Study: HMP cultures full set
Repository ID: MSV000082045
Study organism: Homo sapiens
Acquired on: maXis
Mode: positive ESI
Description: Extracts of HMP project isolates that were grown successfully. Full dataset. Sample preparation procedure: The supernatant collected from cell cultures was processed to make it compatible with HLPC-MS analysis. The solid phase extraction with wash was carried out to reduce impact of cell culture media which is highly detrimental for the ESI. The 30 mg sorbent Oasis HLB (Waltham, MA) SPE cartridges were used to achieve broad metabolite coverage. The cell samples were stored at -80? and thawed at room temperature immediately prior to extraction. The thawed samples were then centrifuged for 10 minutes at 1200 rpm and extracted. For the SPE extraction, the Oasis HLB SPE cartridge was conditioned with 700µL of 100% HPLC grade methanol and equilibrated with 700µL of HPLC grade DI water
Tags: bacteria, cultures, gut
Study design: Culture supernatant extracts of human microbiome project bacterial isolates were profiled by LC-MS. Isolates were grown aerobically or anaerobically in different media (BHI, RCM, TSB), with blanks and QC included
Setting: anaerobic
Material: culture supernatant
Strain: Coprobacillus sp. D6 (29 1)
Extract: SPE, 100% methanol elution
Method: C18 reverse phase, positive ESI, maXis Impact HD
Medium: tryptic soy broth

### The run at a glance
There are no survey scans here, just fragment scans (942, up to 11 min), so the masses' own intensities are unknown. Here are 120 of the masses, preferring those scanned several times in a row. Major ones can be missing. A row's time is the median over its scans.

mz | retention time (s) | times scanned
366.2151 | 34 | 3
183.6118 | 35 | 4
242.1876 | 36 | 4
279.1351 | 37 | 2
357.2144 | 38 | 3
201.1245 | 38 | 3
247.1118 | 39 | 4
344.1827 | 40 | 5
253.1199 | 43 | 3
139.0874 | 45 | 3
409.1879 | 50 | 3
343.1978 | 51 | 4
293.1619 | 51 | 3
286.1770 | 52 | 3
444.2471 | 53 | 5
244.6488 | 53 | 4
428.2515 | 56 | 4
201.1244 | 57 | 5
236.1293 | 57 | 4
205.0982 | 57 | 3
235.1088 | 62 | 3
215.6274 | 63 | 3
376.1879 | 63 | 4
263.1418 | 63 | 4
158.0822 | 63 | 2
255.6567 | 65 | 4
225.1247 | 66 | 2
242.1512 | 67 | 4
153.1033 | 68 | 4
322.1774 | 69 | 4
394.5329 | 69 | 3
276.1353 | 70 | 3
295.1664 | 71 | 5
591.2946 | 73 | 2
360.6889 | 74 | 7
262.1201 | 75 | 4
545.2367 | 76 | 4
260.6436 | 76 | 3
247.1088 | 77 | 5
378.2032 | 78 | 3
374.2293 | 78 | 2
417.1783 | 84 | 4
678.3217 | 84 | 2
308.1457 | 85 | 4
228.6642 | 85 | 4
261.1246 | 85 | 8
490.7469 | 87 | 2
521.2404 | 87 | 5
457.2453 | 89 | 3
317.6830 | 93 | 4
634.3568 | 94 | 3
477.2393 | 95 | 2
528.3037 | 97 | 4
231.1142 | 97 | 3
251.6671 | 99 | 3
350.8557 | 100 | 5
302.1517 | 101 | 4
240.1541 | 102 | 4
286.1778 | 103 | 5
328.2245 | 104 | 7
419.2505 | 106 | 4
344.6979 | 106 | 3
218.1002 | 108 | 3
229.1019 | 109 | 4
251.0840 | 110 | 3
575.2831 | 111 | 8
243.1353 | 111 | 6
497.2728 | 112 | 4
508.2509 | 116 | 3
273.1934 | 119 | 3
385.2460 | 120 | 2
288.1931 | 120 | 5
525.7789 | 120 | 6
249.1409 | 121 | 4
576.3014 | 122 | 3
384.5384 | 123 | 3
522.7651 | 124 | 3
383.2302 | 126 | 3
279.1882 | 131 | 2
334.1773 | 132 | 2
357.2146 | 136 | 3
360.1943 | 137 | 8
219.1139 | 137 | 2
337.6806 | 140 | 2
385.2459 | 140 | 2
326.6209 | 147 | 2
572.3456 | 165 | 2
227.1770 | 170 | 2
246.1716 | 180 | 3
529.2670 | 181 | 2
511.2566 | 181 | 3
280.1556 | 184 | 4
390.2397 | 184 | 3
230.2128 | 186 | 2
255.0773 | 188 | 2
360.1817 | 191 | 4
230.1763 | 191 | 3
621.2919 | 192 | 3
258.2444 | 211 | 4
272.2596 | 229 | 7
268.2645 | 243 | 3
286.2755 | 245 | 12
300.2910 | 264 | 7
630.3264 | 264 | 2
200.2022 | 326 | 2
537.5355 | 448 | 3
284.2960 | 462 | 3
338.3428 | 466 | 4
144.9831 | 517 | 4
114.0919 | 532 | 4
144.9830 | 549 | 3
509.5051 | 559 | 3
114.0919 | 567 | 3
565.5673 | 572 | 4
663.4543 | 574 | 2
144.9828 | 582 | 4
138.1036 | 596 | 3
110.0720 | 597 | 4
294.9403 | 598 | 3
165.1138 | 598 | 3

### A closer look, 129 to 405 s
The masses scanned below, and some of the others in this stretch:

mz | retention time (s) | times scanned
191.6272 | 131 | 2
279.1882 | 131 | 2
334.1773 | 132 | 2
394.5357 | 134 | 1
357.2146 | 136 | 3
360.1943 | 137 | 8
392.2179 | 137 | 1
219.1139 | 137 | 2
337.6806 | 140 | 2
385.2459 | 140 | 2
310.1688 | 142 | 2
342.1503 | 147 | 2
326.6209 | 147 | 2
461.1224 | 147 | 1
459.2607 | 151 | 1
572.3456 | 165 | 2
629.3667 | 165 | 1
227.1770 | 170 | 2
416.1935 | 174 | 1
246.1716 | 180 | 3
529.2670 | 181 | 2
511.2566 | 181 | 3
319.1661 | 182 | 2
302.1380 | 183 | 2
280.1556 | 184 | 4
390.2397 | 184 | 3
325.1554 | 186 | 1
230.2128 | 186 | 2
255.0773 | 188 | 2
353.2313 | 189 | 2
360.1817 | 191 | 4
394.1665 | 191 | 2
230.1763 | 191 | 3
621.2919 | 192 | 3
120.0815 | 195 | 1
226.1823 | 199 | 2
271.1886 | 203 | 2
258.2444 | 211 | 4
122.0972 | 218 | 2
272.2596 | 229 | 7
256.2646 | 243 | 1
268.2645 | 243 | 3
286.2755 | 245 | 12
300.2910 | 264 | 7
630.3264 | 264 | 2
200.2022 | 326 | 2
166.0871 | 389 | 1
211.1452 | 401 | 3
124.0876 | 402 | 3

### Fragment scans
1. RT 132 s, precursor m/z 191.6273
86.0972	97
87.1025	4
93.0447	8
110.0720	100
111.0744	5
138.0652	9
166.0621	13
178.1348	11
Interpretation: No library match. No confident formula.

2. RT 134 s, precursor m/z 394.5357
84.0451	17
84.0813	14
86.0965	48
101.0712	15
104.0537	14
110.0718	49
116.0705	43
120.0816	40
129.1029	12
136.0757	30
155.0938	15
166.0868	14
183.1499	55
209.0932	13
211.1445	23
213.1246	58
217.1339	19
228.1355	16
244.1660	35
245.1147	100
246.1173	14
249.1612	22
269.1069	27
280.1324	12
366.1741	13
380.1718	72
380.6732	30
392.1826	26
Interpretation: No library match. No confident formula. Low-mass fragments fit 120.0816 C8H10N+, 116.0705 C5H10NO2+, 101.0712 C4H9N2O+, 86.0965 C5H12N+, 84.0813 C5H10N+, 84.0451 C4H6NO+.

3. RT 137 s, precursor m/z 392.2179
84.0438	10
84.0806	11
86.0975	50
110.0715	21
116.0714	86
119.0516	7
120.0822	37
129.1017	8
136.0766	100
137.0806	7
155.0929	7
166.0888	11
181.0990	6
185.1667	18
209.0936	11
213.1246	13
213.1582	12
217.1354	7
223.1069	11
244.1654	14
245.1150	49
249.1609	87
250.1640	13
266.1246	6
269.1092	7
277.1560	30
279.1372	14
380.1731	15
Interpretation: C20H30N3O5+; most likely C20H29N3O5 as [M+H]+. No structure assigned. Confidence 0.89. Class: Carboxylic acids and derivatives.
Peak assignments: 84.0438 = C4H6NO+; 84.0806 = C5H10N+; 86.0975 = C5H12N+; 110.0715 = C5H8N3+; 116.0714 = C5H10NO2+; 120.0822 = C8H10N+; 129.1017 = C6H13N2O+; 136.0766 = C8H10NO+; 181.0990 = C9H13N2O2+; 185.1667 = C10H21N2O+; 209.0936 = C10H13N2O3+; 213.1246 = C10H17N2O3+; 217.1354 = C13H17N2O+; 223.1069 = C11H15N2O3+; 244.1654 = C11H22N3O3+; 245.1150 = C10H17N2O5+; 249.1609 = C14H21N2O2+; 277.1560 = C15H21N2O3+
Candidates for C20H29N3O5 [M+H]+, with the chance of each: 0.20 Leu-Tyr-Pro, CC(C)CC(N)C(=O)NC(Cc1ccc(O)cc1)C(=O)N1CCCC1C(=O)O; 0.11 Ile-Tyr-Pro, CCC(C)C(N)C(=O)NC(Cc1ccc(O)cc1)C(=O)N1CCCC1C(=O)O; 0.69 other

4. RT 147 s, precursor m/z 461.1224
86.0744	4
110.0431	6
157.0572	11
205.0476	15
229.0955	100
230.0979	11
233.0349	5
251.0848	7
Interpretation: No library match. Formula candidates: C18H25N2O10S+, score 0.13.

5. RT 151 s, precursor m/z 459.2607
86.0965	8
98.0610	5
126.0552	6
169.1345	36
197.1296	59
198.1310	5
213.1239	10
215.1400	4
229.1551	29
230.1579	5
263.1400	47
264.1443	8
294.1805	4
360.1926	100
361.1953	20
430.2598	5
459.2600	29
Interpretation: C24H35N4O5+; most likely C24H34N4O5 as [M+H]+. No structure assigned. Confidence 0.97. Class: Polypeptides.
Peak assignments: 86.0965 = C5H12N+; 98.0610 = C5H8NO+; 126.0552 = C6H8NO2+; 169.1345 = C9H17N2O+; 197.1296 = C10H17N2O2+; 213.1239 = C10H17N2O3+; 215.1400 = C10H19N2O3+; 229.1551 = C11H21N2O3+; 263.1400 = C14H19N2O3+; 294.1805 = C15H24N3O3+; 360.1926 = C19H26N3O4+ (loss of C5H9NO); 459.2600 = C24H35N4O5+ precursor
Candidates for C24H34N4O5 [M+H]+, with the chance of each: 0.23 CC(C)C(N)C(=O)N1CCCC1C(=O)N1CCCC1C(=O)NC(Cc1ccccc1)C(=O)O (in silico); 0.77 other

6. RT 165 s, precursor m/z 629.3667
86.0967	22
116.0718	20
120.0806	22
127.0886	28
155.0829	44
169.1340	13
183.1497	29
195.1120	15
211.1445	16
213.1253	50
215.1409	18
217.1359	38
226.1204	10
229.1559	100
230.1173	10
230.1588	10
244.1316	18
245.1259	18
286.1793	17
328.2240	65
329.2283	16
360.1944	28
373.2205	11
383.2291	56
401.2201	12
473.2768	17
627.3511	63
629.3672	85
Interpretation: C32H49N6O7+; most likely C32H48N6O7 as [M+H]+. No structure assigned. Confidence 0.91. Class: Polypeptides.
Peak assignments: 86.0967 = C5H12N+; 116.0718 = C5H10NO2+; 120.0806 = C8H10N+; 155.0829 = C7H11N2O2+; 169.1340 = C9H17N2O+; 183.1497 = C10H19N2O+; 211.1445 = C11H19N2O2+; 213.1253 = C10H17N2O3+; 215.1409 = C10H19N2O3+; 217.1359 = C13H17N2O+; 226.1204 = C10H16N3O3+; 229.1559 = C11H21N2O3+; 245.1259 = C9H17N4O4+; 328.2240 = C16H30N3O4+; 360.1944 = C19H26N3O4+; 401.2201 = C21H29N4O4+; 629.3672 = C32H49N6O7+ precursor

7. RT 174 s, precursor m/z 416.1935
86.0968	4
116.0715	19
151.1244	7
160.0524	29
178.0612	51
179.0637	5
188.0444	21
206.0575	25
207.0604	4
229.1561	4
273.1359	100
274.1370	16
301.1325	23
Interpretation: C20H26N5O5+; most likely C20H25N5O5 as [M+H]+. No structure assigned. Confidence 0.92. Class: Carboxylic acids and derivatives.
Peak assignments: 86.0968 = C5H12N+; 116.0715 = C5H10NO2+; 151.1244 = C9H15N2+; 178.0612 = C8H8N3O2+; 188.0444 = C6H8N2O5+•; 206.0575 = C9H8N3O3+; 229.1561 = C11H21N2O3+; 273.1359 = C14H17N4O2+

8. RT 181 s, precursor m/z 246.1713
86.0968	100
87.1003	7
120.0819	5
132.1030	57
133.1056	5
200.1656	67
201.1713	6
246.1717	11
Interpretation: The ion is C12H24NO4+. Confidence 1.00. Class: Carboxylic acids and derivatives.
Peak assignments: 86.0968 = C5H12N+; 120.0819 = C8H10N+; 132.1030 = C6H14NO2+; 200.1656 = C11H22NO2+ (loss of CH2O2); 246.1717 = C12H24NO4+ precursor

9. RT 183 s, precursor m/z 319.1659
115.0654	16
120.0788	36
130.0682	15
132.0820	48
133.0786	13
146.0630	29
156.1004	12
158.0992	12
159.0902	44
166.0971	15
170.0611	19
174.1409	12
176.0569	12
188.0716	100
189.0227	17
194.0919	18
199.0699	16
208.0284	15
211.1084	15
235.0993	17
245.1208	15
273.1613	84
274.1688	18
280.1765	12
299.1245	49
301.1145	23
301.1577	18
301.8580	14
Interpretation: C17H23N2O4+; most likely C17H22N2O4 as [M+H]+. No structure assigned. Confidence 0.93.
Peak assignments: 132.0820 = C9H10N+; 170.0611 = C11H8NO+; 174.1409 = C13H18+•; 188.0716 = C11H10NO2+; 211.1084 = C10H15N2O3+; 273.1613 = C16H21N2O2+ (loss of CH2O2); 274.1688 = C16H22N2O2+•; 301.1577 = C17H21N2O3+ (loss of H2O)
Candidates for C17H22N2O4 [M+H]+, with the chance of each: 0.31 2-(6-hydroxyhexanoylamino)-3-(1H-indol-3-yl)propanoic acid, O=C(CCCCCO)NC(Cc1c[nH]c2ccccc12)C(=O)O; 0.04 3-(1H-indol-3-yl)-2-(5-methoxypentanoylamino)propanoic acid, COCCCCC(=O)NC(Cc1c[nH]c2ccccc12)C(=O)O; 0.65 other

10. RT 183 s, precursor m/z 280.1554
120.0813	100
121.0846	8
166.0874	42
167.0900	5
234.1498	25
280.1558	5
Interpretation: The ion is C15H22NO4+. Confidence 1.00. Class: Carboxylic acids and derivatives.
Peak assignments: 120.0813 = C8H10N+; 166.0874 = C9H12NO2+; 234.1498 = C14H20NO2+ (loss of CH2O2); 280.1558 = C15H22NO4+ precursor

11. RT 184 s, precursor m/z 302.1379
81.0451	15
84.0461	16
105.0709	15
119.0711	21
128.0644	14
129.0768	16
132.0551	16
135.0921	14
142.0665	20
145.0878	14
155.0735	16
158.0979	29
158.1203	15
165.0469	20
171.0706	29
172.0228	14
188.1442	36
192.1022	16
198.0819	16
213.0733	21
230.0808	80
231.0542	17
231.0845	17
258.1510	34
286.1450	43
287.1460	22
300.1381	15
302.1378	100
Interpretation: The ion is C15H21NNaO4+. This ion alone may not settle the call.

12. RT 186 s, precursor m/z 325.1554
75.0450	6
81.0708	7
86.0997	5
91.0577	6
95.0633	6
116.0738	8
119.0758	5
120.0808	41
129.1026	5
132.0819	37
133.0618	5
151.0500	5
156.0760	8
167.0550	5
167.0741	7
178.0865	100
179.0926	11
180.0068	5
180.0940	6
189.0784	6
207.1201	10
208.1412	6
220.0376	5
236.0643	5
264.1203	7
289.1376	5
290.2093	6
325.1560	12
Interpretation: C19H21N2O3+; most likely C19H20N2O3 as [M+H]+. No structure assigned. Confidence 0.96.
Peak assignments: 75.0450 = C3H7O2+; 81.0708 = C6H9+; 120.0808 = C8H10N+; 129.1026 = C6H13N2O+; 132.0819 = C9H10N+; 133.0618 = C4H9N2O3+; 151.0500 = C7H7N2O2+; 178.0865 = C10H12NO2+; 325.1560 = C19H21N2O3+ precursor

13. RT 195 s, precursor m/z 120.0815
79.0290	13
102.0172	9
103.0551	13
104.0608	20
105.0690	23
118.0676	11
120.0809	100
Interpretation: The ion is C8H10N+. A better scan would help confirm this.

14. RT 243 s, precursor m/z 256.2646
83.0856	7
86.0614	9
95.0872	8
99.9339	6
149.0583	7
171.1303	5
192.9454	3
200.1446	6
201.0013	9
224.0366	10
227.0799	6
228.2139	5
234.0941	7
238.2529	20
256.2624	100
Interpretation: Ion formula probably C16H34NO+. A better scan would help confirm this.

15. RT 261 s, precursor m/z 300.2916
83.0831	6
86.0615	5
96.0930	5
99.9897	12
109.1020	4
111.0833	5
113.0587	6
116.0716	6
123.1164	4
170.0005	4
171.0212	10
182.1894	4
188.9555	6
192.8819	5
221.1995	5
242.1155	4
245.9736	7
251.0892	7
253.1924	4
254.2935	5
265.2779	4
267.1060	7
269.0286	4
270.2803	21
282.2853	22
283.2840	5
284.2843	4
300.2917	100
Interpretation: The ion is C18H38NO2+. A better scan would help confirm this.

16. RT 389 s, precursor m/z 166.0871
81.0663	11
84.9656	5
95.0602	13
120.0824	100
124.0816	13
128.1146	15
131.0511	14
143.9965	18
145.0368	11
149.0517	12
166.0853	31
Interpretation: Tentatively Phenylalanine, NC(Cc1ccccc1)C(=O)O (C9H11NO2, [M+H]+).

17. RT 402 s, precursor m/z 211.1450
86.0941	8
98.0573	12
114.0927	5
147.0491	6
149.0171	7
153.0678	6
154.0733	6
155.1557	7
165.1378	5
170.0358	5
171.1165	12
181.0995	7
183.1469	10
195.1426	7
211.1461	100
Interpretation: Ion formula probably C11H19N2O2+.

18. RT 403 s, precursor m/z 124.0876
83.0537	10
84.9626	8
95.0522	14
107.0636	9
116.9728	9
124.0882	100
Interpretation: Ion formula probably C6H10N3+. A better scan would help confirm this.

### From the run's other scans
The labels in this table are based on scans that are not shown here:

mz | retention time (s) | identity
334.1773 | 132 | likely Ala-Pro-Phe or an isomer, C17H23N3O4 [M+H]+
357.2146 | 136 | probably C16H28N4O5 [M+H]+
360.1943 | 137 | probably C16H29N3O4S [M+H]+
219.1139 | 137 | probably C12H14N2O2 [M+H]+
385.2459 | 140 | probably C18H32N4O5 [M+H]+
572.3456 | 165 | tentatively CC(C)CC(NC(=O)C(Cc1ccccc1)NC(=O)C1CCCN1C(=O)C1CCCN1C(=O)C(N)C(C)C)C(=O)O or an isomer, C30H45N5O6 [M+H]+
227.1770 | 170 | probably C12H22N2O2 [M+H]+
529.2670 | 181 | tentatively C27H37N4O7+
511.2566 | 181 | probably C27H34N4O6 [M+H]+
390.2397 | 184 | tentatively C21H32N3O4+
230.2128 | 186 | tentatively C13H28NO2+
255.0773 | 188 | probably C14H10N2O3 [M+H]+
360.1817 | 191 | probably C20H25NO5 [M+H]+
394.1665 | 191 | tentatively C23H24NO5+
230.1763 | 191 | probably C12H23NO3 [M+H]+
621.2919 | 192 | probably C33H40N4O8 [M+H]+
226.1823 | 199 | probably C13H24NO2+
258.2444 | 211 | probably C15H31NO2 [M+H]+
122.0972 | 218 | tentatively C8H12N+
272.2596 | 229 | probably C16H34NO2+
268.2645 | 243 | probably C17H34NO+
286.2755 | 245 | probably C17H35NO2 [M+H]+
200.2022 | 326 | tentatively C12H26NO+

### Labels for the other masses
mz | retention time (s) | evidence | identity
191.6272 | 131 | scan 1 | unlabelled
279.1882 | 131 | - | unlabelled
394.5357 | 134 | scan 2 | unlabelled
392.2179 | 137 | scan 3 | probably C20H29N3O5 [M+H]+
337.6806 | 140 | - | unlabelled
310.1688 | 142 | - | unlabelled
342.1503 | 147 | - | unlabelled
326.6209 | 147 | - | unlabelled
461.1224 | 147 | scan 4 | unlabelled
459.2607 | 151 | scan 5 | probably C24H34N4O5 [M+H]+
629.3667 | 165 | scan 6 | probably C32H48N6O7 [M+H]+
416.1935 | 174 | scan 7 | probably C20H25N5O5 [M+H]+
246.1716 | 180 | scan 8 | C12H24NO4+
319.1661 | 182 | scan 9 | probably C17H22N2O4 [M+H]+
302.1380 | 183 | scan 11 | probably C15H21NNaO4+
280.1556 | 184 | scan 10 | C15H22NO4+
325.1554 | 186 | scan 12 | probably C19H20N2O3 [M+H]+
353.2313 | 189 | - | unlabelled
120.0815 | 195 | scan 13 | probably C8H10N+
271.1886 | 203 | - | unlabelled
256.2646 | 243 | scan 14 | tentatively C16H34NO+
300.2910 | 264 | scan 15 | probably C18H38NO2+
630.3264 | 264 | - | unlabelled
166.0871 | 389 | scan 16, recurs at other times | tentatively Phenylalanine, C9H11NO2 [M+H]+ (perhaps background, or a peak's tail)
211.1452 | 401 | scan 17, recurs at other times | tentatively C11H19N2O2+ (perhaps background, or a peak's tail)
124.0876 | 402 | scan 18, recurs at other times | tentatively C6H10N3+ (perhaps background, or a peak's tail)